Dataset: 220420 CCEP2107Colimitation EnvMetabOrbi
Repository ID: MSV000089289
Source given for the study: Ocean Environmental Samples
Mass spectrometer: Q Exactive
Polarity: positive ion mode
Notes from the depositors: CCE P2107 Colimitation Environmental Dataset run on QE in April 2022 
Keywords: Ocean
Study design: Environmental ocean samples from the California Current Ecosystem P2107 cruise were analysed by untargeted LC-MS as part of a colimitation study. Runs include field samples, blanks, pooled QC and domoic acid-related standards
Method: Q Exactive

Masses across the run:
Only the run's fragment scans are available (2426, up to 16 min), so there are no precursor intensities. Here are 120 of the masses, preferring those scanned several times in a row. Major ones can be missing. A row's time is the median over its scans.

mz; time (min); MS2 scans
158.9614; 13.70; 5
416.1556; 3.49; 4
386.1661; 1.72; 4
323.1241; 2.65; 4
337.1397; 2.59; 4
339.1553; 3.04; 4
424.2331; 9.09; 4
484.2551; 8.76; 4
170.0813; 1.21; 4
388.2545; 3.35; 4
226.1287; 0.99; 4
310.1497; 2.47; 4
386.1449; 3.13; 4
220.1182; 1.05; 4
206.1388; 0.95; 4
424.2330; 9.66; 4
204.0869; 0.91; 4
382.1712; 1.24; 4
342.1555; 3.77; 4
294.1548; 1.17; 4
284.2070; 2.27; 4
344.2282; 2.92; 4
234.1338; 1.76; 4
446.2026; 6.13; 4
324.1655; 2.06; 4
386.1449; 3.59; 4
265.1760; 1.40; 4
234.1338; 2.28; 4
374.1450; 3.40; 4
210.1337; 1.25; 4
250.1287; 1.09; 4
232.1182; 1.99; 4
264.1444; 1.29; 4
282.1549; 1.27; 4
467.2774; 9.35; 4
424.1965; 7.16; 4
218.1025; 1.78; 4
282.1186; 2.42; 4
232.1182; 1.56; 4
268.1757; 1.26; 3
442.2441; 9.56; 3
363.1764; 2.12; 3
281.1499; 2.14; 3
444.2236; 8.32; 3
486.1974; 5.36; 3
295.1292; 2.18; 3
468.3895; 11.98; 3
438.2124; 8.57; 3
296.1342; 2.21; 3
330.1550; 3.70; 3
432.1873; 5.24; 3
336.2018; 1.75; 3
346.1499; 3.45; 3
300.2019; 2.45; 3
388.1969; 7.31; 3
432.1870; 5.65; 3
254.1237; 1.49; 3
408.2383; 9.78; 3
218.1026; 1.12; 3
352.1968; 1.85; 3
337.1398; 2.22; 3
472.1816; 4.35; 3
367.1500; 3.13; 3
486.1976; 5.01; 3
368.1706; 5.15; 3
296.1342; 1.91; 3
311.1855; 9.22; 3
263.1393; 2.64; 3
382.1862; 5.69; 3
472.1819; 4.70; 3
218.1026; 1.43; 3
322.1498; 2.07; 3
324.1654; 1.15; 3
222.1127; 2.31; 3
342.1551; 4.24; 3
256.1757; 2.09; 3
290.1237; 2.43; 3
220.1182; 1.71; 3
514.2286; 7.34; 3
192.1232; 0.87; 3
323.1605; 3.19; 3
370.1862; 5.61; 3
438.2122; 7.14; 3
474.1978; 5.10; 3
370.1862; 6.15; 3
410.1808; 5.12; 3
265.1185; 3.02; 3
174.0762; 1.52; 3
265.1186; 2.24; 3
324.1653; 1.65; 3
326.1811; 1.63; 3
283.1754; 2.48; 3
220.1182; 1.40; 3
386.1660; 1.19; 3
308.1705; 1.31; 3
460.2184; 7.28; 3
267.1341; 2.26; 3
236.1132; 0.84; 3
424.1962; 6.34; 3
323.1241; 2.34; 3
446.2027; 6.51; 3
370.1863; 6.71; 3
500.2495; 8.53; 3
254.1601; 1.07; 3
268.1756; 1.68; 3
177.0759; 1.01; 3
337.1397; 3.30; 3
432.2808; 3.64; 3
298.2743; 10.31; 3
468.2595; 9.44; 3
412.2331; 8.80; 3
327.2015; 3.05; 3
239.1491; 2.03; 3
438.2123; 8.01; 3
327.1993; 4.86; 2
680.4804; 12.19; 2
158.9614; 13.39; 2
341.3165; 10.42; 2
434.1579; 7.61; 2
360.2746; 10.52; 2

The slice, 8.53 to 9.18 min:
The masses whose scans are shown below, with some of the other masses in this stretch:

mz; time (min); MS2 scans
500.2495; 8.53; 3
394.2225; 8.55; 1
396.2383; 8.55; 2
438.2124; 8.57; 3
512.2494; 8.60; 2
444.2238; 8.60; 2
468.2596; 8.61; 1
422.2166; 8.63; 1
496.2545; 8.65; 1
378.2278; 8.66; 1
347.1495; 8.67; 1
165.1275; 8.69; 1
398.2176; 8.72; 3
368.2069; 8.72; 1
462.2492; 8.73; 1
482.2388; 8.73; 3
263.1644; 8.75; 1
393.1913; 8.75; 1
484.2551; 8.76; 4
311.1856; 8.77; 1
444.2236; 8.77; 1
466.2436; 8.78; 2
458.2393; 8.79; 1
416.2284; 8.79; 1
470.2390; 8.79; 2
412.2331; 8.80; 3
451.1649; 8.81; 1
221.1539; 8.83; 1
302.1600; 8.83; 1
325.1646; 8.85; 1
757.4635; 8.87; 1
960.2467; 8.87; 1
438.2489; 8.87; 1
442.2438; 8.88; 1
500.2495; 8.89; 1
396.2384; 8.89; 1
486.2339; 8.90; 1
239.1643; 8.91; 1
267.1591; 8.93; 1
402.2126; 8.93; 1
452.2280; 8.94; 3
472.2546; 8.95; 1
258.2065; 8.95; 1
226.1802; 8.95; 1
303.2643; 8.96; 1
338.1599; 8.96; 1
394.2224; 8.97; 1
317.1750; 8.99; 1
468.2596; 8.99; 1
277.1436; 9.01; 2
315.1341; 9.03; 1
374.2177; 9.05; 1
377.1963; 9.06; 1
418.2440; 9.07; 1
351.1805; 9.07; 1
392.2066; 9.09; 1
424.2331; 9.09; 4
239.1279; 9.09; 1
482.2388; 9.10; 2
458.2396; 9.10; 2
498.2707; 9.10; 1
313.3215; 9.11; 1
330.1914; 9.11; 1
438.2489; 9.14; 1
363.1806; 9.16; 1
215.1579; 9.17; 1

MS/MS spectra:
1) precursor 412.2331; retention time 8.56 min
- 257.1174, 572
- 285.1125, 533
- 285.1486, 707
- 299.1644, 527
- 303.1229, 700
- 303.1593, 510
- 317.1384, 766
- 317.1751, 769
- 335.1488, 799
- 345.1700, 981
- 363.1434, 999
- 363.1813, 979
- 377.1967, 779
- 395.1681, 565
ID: C21H34NO7+; most likely C21H30O7 as [M+NH4]+. No structure assigned.
Assigned peaks:
  m/z 377.1967 C21H29O6+ (loss of H2O + NH3)
  m/z 363.1813 C20H27O6+
  m/z 345.1700 C20H25O5+
  m/z 335.1488 C18H23O6+
  m/z 317.1751 C19H25O4+
  m/z 317.1384 C18H21O5+
  m/z 303.1593 C18H23O4+
  m/z 299.1644 C19H23O3+
  m/z 285.1486 C18H21O3+

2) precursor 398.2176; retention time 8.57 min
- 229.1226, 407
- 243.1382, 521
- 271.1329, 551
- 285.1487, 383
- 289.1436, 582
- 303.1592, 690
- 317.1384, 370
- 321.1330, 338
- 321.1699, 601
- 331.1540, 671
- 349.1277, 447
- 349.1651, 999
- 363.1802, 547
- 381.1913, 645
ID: C20H32NO7+; most likely C20H28O7 as [M+NH4]+. No structure assigned.
Assigned peaks:
  m/z 381.1913 C20H29O7+ (loss of NH3)
  m/z 363.1802 C20H27O6+ (loss of H2O + NH3)
  m/z 349.1651 C19H25O6+
  m/z 331.1540 C19H23O5+
  m/z 321.1699 C18H25O5+ (loss of C2H7NO2)
  m/z 321.1330 C17H21O6+
  m/z 317.1384 C18H21O5+
  m/z 303.1592 C18H23O4+
  m/z 289.1436 C17H21O4+
  m/z 285.1487 C18H21O3+
  m/z 271.1329 C17H19O3+

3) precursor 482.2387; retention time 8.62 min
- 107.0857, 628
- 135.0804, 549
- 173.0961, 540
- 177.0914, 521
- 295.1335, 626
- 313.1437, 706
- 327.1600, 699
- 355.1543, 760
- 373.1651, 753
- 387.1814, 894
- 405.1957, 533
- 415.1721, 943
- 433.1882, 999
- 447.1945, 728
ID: C24H36NO9+; most likely C24H32O9 as [M+NH4]+. No structure assigned. This scan alone may not settle the call.
Assigned peaks:
  m/z 387.1814 C22H27O6+
  m/z 373.1651 C21H25O6+
  m/z 355.1543 C21H23O5+
  m/z 177.0914 C11H13O2+
  m/z 173.0961 C12H13O+
  m/z 135.0804 C9H11O+
  m/z 107.0857 C8H11+

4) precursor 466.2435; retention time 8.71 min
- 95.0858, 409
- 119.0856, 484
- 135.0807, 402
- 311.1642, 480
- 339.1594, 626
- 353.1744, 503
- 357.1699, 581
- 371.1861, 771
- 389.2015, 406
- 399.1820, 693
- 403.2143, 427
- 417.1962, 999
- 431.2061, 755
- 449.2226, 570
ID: C24H36NO8+; most likely C24H32O8 as [M+NH4]+. No structure assigned.
Assigned peaks:
  m/z 431.2061 C24H31O7+ (loss of H2O + NH3)
  m/z 371.1861 C22H27O5+
  m/z 357.1699 C21H25O5+
  m/z 353.1744 C22H25O4+
  m/z 339.1594 C21H23O4+
  m/z 135.0807 C9H11O+
  m/z 119.0856 C9H11+
  m/z 95.0858 C7H11+

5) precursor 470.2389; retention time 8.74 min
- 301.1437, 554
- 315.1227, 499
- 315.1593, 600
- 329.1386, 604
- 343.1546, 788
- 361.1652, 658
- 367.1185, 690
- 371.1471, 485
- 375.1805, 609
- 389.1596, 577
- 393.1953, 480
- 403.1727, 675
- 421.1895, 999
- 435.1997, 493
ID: C23H36NO9+; most likely C23H32O9 as [M+NH4]+. No structure assigned.

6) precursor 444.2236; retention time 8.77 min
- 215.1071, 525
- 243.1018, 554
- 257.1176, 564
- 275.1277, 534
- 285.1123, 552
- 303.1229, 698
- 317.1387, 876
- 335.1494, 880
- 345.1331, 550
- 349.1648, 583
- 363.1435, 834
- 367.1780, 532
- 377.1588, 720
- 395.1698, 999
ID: Tentative composition C21H34NO9+. Another ion of the same compound would help confirm this.
Assigned peaks:
  m/z 395.1698 C20H27O8+
  m/z 377.1588 C20H25O7+
  m/z 363.1435 C19H23O7+
  m/z 349.1648 C19H25O6+
  m/z 345.1331 C19H21O6+
  m/z 335.1494 C18H23O6+
  m/z 317.1387 C18H21O5+
  m/z 243.1018 C15H15O3+
  m/z 215.1071 C14H15O2+

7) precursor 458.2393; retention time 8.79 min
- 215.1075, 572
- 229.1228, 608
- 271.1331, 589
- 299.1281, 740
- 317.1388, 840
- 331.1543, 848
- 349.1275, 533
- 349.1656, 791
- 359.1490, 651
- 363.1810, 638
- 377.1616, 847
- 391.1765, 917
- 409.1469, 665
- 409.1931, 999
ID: Probably not a sample metabolite as such: calcium adduct ion, CaC17H39N4O6Na+.

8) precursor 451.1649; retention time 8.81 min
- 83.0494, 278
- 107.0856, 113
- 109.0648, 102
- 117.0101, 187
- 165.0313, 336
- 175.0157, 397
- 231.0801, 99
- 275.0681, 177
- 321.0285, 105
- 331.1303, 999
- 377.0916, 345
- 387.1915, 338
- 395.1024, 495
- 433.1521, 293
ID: Tentative composition C19H33O8P2+.
Assigned peaks:
  m/z 395.1024 C15H25O8P2+ (loss of C4H8)
  m/z 377.0916 C15H23O7P2+ (loss of C4H10O)
  m/z 321.0285 C11H15O7P2+ (loss of C8H18O)
  m/z 231.0801 C17H11O+
  m/z 175.0157 C6H8O4P+
  m/z 165.0313 C5H10O4P+
  m/z 109.0648 C7H9O+
  m/z 107.0856 C8H11+
  m/z 83.0494 C5H7O+

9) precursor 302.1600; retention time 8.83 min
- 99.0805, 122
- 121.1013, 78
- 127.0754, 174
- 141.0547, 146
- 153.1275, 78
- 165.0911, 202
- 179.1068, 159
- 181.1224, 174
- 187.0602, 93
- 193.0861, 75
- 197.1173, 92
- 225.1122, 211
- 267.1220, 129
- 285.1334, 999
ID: C14H24NO6+; most likely C14H20O6 as [M+NH4]+. No structure assigned.
Assigned peaks:
  m/z 285.1334 C14H21O6+ (loss of NH3)
  m/z 225.1122 C12H17O4+ (loss of C2H7NO2)
  m/z 197.1173 C11H17O3+ (loss of C3H7NO3)
  m/z 193.0861 C11H13O3+
  m/z 187.0602 C8H11O5+ (loss of C6H13NO)
  m/z 181.1224 C11H17O2+ (loss of C3H7NO4)
  m/z 179.1068 C11H15O2+ (loss of C3H9NO4)
  m/z 165.0911 C10H13O2+ (loss of C4H11NO4)
  m/z 153.1275 C10H17O+ (loss of C4H7NO5)
  m/z 141.0547 C7H9O3+ (loss of C7H15NO3)
  m/z 127.0754 C7H11O2+ (loss of C7H13NO4)
  m/z 121.1013 C9H13+ (loss of C5H11NO6)
  m/z 99.0805 C6H11O+

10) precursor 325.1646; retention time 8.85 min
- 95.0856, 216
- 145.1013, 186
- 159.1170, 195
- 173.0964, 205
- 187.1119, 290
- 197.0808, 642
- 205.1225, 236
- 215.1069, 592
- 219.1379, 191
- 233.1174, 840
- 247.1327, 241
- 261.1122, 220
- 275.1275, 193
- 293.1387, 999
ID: C17H25O6+; most likely C17H24O6 as [M+H]+. No structure assigned.
Assigned peaks:
  m/z 293.1387 C16H21O5+ (loss of CH4O)
  m/z 275.1275 C16H19O4+
  m/z 261.1122 C15H17O4+
  m/z 247.1327 C15H19O3+ (loss of C2H6O3)
  m/z 233.1174 C14H17O3+ (loss of C3H8O3)
  m/z 219.1379 C14H19O2+ (loss of C3H6O4)
  m/z 215.1069 C14H15O2+
  m/z 205.1225 C13H17O2+ (loss of C4H8O4)
  m/z 197.0808 C10H13O4+ (loss of C7H12O2)
  m/z 187.1119 C13H15O+ (loss of C4H10O5)
  m/z 173.0964 C12H13O+ (loss of C5H12O5)
  m/z 159.1170 C12H15+ (loss of C5H10O6)
  m/z 145.1013 C11H13+ (loss of C6H12O6)
  m/z 95.0856 C7H11+

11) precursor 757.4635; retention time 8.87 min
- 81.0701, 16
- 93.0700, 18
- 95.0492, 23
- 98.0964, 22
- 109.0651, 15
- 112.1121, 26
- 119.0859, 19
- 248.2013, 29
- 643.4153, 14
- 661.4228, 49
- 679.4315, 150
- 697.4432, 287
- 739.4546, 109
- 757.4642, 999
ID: C42H65N2O10+; most likely C42H64N2O10 as [M+H]+. No structure assigned.
Assigned peaks:
  m/z 757.4642 precursor
  m/z 739.4546 C42H63N2O9+ (loss of H2O)
  m/z 697.4432 C40H61N2O8+ (loss of C2H4O2)
  m/z 679.4315 C40H59N2O7+ (loss of C2H6O3)
  m/z 661.4228 C40H57N2O6+
  m/z 643.4153 C33H59N2O10+ (loss of C9H6)
  m/z 248.2013 C16H26NO+
  m/z 119.0859 C9H11+
  m/z 112.1121 C7H14N+
  m/z 109.0651 C7H9O+
  m/z 98.0964 C6H12N+
  m/z 95.0492 C6H7O+
  m/z 93.0700 C7H9+
  m/z 81.0701 C6H9+

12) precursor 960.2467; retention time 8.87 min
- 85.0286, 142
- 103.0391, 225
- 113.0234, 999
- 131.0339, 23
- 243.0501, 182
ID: Tentative composition C36H50NO29+.
Assigned peaks:
  m/z 243.0501 C10H11O7+
  m/z 113.0234 C5H5O3+
  m/z 103.0391 C4H7O3+
  m/z 85.0286 C4H5O2+

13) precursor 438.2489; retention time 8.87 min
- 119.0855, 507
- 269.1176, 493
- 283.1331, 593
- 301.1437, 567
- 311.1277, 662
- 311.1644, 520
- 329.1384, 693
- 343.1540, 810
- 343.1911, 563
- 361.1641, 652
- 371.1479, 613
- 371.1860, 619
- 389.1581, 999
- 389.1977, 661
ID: C23H36NO7+; most likely C23H32O7 as [M+NH4]+. No structure assigned.
Assigned peaks:
  m/z 371.1860 C22H27O5+
  m/z 361.1641 C20H25O6+
  m/z 343.1911 C21H27O4+
  m/z 343.1540 C20H23O5+
  m/z 311.1644 C20H23O3+
  m/z 119.0855 C9H11+

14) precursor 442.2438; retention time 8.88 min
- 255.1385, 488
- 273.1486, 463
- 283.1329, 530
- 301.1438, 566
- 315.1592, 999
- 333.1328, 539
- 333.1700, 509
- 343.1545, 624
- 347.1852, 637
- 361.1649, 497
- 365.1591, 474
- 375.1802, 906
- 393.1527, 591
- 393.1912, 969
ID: C22H36NO8+; most likely C22H32O8 as [M+NH4]+. No structure assigned.
Assigned peaks:
  m/z 393.1912 C21H29O7+
  m/z 375.1802 C21H27O6+
  m/z 365.1591 C19H25O7+
  m/z 361.1649 C20H25O6+
  m/z 347.1852 C20H27O5+
  m/z 343.1545 C20H23O5+
  m/z 333.1700 C19H25O5+
  m/z 315.1592 C19H23O4+

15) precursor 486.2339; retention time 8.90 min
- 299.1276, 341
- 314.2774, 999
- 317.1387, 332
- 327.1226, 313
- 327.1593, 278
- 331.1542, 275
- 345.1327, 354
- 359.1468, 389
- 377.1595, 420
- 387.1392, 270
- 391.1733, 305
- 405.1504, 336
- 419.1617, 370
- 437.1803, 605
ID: C23H36NO10+; most likely C23H32O10 as [M+NH4]+. No structure assigned.

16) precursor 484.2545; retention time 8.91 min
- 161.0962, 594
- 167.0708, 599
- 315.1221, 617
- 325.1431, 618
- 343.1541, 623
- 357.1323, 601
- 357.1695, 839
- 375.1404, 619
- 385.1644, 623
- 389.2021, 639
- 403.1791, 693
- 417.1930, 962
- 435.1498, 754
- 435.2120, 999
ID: Ion formula C24H38NO9+; adduct and structure open. This scan alone may not settle the call.

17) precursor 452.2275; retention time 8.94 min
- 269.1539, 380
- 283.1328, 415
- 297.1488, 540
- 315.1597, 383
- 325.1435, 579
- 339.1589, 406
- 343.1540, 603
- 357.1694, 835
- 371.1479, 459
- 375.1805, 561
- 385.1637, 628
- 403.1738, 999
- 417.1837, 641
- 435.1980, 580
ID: C23H34NO8+; most likely C23H30O8 as [M+NH4]+. No structure assigned.
Assigned peaks:
  m/z 375.1805 C21H27O6+ (loss of C2H7NO2)
  m/z 357.1694 C21H25O5+
  m/z 343.1540 C20H23O5+
  m/z 339.1589 C21H23O4+
  m/z 325.1435 C20H21O4+
  m/z 315.1597 C19H23O4+ (loss of C4H11NO4)
  m/z 269.1539 C18H21O2+ (loss of C5H13NO6)

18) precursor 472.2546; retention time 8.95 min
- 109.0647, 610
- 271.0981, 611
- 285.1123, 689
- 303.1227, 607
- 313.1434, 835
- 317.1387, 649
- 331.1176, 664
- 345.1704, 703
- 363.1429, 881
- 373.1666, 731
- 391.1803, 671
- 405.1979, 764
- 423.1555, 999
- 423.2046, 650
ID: Tentative composition C23H38NO9+.

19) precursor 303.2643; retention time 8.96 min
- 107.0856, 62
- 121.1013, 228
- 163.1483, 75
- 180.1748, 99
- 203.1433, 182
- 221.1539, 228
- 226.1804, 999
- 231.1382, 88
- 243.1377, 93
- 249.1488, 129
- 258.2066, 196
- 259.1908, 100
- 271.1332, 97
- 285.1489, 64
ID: Tentative composition C16H35N2O3+.
Assigned peaks:
  m/z 258.2066 C14H28NO3+ (loss of C2H7N)
  m/z 226.1804 C13H24NO2+
  m/z 163.1483 C12H19+
  m/z 121.1013 C9H13+
  m/z 107.0856 C8H11+

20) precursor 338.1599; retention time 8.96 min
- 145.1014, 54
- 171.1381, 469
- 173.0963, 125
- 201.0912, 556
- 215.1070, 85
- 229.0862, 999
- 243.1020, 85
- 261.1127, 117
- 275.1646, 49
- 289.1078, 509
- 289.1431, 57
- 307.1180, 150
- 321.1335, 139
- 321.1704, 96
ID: Ion formula C17H24NO6+; adduct and structure open.
Assigned peaks:
  m/z 321.1335 C17H21O6+ (loss of NH3)
  m/z 307.1180 C16H19O6+ (loss of CH5N)
  m/z 289.1078 C16H17O5+
  m/z 261.1127 C15H17O4+ (loss of C2H7NO2)
  m/z 243.1020 C15H15O3+
  m/z 229.0862 C14H13O3+
  m/z 215.1070 C14H15O2+ (loss of C3H9NO4)
  m/z 201.0912 C13H13O2+ (loss of C4H11NO4)
  m/z 173.0963 C12H13O+ (loss of C5H11NO5)
  m/z 171.1381 C10H19O2+ (loss of C7H5NO4)
  m/z 145.1014 C11H13+ (loss of C6H11NO6)

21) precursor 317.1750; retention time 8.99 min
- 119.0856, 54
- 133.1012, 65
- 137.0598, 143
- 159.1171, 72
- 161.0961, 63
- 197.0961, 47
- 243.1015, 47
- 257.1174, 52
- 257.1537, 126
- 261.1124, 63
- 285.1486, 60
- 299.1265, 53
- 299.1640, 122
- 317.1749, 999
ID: Ion formula C19H25O4+; adduct and structure open.
Assigned peaks:
  m/z 317.1749 precursor
  m/z 299.1640 C19H23O3+ (loss of H2O)
  m/z 285.1486 C18H21O3+ (loss of CH4O)
  m/z 261.1124 C15H17O4+ (loss of C4H8)
  m/z 257.1537 C17H21O2+ (loss of C2H4O2)
  m/z 257.1174 C16H17O3+ (loss of C3H8O)
  m/z 243.1015 C15H15O3+ (loss of C4H10O)
  m/z 197.0961 C14H13O+ (loss of C5H12O3)
  m/z 161.0961 C11H13O+ (loss of C8H12O3)
  m/z 159.1171 C12H15+ (loss of C7H10O4)
  m/z 137.0598 C8H9O2+ (loss of C11H16O2)
  m/z 133.1012 C10H13+ (loss of C9H12O4)
  m/z 119.0856 C9H11+ (loss of C10H14O4)

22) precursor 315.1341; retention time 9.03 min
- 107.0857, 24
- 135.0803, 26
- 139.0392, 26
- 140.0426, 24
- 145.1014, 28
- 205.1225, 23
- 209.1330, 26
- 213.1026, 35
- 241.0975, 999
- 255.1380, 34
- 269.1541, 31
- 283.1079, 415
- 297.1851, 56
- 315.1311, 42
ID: C17H19N2O4+; most likely C17H18N2O4 as [M+H]+. No structure assigned.
Assigned peaks:
  m/z 315.1311 precursor
  m/z 283.1079 C16H15N2O3+ (loss of CH4O)
  m/z 241.0975 C14H13N2O2+ (loss of C3H6O2)

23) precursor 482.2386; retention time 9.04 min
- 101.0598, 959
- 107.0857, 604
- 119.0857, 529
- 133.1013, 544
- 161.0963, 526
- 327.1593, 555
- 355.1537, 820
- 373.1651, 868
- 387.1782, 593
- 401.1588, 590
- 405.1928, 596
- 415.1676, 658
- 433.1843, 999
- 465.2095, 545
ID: Ion formula C24H36NO9+; adduct and structure open.
Assigned peaks:
  m/z 401.1588 C22H25O7+
  m/z 373.1651 C21H25O6+
  m/z 355.1537 C21H23O5+
  m/z 161.0963 C11H13O+
  m/z 133.1013 C10H13+
  m/z 119.0857 C9H11+
  m/z 107.0857 C8H11+
  m/z 101.0598 C5H9O2+

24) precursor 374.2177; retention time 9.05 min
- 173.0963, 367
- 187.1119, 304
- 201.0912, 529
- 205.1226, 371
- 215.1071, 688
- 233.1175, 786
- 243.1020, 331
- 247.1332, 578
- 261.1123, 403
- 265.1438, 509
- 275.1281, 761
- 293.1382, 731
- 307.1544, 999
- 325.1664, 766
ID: Tentative composition C18H32NO7+.
Assigned peaks:
  m/z 307.1544 C17H23O5+
  m/z 293.1382 C16H21O5+
  m/z 275.1281 C16H19O4+
  m/z 265.1438 C15H21O4+
  m/z 261.1123 C15H17O4+
  m/z 247.1332 C15H19O3+
  m/z 243.1020 C15H15O3+
  m/z 205.1226 C13H17O2+
  m/z 201.0912 C13H13O2+
  m/z 187.1119 C13H15O+
  m/z 173.0963 C12H13O+

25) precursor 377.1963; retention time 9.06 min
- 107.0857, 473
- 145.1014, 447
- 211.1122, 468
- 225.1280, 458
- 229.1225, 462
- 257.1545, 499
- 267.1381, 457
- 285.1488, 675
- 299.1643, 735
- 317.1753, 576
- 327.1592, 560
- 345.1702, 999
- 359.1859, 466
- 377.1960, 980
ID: Ion formula C21H29O6+; adduct and structure open.
Assigned peaks:
  m/z 377.1960 precursor
  m/z 359.1859 C21H27O5+ (loss of H2O)
  m/z 345.1702 C20H25O5+ (loss of CH4O)
  m/z 327.1592 C20H23O4+
  m/z 317.1753 C19H25O4+ (loss of C2H4O2)
  m/z 299.1643 C19H23O3+ (loss of C2H6O3)
  m/z 285.1488 C18H21O3+ (loss of C3H8O3)
  m/z 267.1381 C18H19O2+
  m/z 257.1545 C17H21O2+ (loss of C4H8O4)
  m/z 229.1225 C15H17O2+ (loss of C6H12O4)
  m/z 225.1280 C16H17O+ (loss of C5H12O5)
  m/z 211.1122 C15H15O+ (loss of C6H14O5)
  m/z 145.1014 C11H13+
  m/z 107.0857 C8H11+

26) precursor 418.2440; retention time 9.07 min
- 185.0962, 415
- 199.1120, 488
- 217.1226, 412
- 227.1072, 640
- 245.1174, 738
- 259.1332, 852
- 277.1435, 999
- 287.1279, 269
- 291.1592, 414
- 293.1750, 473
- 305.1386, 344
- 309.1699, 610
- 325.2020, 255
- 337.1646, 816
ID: C20H36NO8+; most likely C20H32O8 as [M+NH4]+. No structure assigned.
Assigned peaks:
  m/z 337.1646 C18H25O6+
  m/z 325.2020 C18H29O5+ (loss of C2H7NO3)
  m/z 309.1699 C17H25O5+
  m/z 305.1386 C17H21O5+
  m/z 293.1750 C17H25O4+
  m/z 291.1592 C17H23O4+
  m/z 287.1279 C17H19O4+
  m/z 227.1072 C15H15O2+
  m/z 217.1226 C14H17O2+
  m/z 199.1120 C14H15O+
  m/z 185.0962 C13H13O+

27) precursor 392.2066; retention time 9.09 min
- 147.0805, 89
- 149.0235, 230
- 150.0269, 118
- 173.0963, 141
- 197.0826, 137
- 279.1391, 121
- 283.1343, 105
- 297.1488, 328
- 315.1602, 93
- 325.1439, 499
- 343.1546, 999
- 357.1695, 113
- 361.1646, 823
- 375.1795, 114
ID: C21H30NO6+; most likely C21H26O6 as [M+NH4]+. No structure assigned.
Assigned peaks:
  m/z 375.1795 C21H27O6+ (loss of NH3)
  m/z 361.1646 C20H25O6+ (loss of CH5N)
  m/z 357.1695 C21H25O5+ (loss of H2O + NH3)
  m/z 343.1546 C20H23O5+
  m/z 325.1439 C20H21O4+
  m/z 315.1602 C19H23O4+ (loss of C2H7NO2)
  m/z 297.1488 C19H21O3+
  m/z 279.1391 C19H19O2+
  m/z 173.0963 C12H13O+
  m/z 149.0235 C8H5O3+
  m/z 147.0805 C10H11O+

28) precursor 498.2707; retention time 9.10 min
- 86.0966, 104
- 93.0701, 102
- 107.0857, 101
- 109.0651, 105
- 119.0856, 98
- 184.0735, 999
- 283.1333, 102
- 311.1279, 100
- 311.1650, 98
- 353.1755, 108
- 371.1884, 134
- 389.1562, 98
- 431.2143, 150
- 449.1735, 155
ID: Low-mass fragments fit 119.0856 C9H11+, 109.0651 C7H9O+, 107.0857 C8H11+, 93.0701 C7H9+, 86.0966 C5H12N+.

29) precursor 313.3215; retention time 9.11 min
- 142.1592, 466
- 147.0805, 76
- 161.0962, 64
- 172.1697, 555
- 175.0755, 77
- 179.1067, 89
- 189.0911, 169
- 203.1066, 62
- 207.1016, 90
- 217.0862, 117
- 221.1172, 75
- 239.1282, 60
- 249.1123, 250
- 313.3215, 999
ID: C19H41N2O+; most likely C19H40N2O as [M+H]+. No structure assigned.

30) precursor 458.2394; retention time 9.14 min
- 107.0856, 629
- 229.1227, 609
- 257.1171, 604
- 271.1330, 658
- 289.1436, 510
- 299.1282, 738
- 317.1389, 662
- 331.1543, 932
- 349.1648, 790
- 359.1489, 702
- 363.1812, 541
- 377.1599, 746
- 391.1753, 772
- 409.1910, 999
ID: C22H36NO9+; most likely C22H32O9 as [M+NH4]+. No structure assigned.
Assigned peaks:
  m/z 391.1753 C21H27O7+
  m/z 377.1599 C20H25O7+
  m/z 363.1812 C20H27O6+
  m/z 359.1489 C20H23O6+
  m/z 349.1648 C19H25O6+
  m/z 331.1543 C19H23O5+
  m/z 229.1227 C15H17O2+
  m/z 107.0856 C8H11+

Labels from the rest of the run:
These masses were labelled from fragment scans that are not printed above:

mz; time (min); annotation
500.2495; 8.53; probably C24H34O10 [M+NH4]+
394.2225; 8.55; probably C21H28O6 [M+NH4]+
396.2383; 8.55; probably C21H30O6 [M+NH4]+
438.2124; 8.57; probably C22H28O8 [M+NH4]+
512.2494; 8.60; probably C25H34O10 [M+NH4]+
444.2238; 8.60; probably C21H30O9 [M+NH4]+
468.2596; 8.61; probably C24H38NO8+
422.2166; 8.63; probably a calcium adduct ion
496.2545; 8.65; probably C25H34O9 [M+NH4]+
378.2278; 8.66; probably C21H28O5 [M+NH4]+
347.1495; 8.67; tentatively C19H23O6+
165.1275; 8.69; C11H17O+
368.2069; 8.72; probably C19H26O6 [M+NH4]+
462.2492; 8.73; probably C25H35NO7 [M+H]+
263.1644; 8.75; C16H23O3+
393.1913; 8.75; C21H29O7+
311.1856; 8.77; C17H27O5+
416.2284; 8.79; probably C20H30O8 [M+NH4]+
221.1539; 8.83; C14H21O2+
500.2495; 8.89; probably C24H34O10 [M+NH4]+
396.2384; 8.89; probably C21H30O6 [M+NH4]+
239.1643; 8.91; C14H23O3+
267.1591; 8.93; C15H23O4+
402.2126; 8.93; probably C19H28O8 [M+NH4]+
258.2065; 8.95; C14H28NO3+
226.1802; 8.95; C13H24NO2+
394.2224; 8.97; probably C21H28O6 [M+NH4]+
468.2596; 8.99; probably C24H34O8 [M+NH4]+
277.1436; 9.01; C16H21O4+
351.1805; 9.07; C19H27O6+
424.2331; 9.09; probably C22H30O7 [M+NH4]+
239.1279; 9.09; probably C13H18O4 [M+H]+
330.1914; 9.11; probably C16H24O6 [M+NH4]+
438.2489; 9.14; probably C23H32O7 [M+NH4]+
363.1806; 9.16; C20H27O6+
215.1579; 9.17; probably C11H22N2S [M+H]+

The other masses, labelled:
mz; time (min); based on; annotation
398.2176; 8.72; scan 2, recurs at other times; probably C20H28O7 [M+NH4]+ (perhaps background, or a peak's tail)
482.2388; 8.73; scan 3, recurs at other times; probably C24H32O9 [M+NH4]+ (perhaps background, or a peak's tail)
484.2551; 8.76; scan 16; probably C24H38NO9+
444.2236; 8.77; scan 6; tentatively C21H34NO9+
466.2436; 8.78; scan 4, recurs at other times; probably C24H32O8 [M+NH4]+ (perhaps background, or a peak's tail)
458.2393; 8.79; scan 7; probably a calcium adduct ion
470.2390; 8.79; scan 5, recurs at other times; probably C23H32O9 [M+NH4]+ (perhaps background, or a peak's tail)
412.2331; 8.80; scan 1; probably C21H30O7 [M+NH4]+
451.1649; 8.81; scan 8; tentatively C19H33O8P2+
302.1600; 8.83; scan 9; probably C14H20O6 [M+NH4]+
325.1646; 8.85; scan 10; probably C17H24O6 [M+H]+
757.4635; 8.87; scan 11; probably C42H64N2O10 [M+H]+
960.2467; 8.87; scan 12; tentatively C36H50NO29+
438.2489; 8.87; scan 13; probably C23H32O7 [M+NH4]+
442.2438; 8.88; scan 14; probably C22H32O8 [M+NH4]+
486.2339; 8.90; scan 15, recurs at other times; probably C23H32O10 [M+NH4]+ (perhaps background, or a peak's tail)
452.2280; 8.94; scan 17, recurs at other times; probably C23H30O8 [M+NH4]+ (perhaps background, or a peak's tail)
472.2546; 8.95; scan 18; tentatively C23H38NO9+
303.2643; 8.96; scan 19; tentatively C16H35N2O3+
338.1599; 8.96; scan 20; C17H24NO6+
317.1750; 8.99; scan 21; C19H25O4+
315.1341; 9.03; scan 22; probably C17H18N2O4 [M+H]+
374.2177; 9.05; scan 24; tentatively C18H32NO7+
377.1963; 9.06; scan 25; C21H29O6+
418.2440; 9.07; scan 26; probably C20H32O8 [M+NH4]+
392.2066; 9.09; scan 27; probably C21H26O6 [M+NH4]+
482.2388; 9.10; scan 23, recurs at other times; C24H36NO9+ (perhaps background, or a peak's tail)
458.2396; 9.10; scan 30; probably C22H32O9 [M+NH4]+
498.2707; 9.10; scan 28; unknown
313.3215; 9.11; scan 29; probably C19H40N2O [M+H]+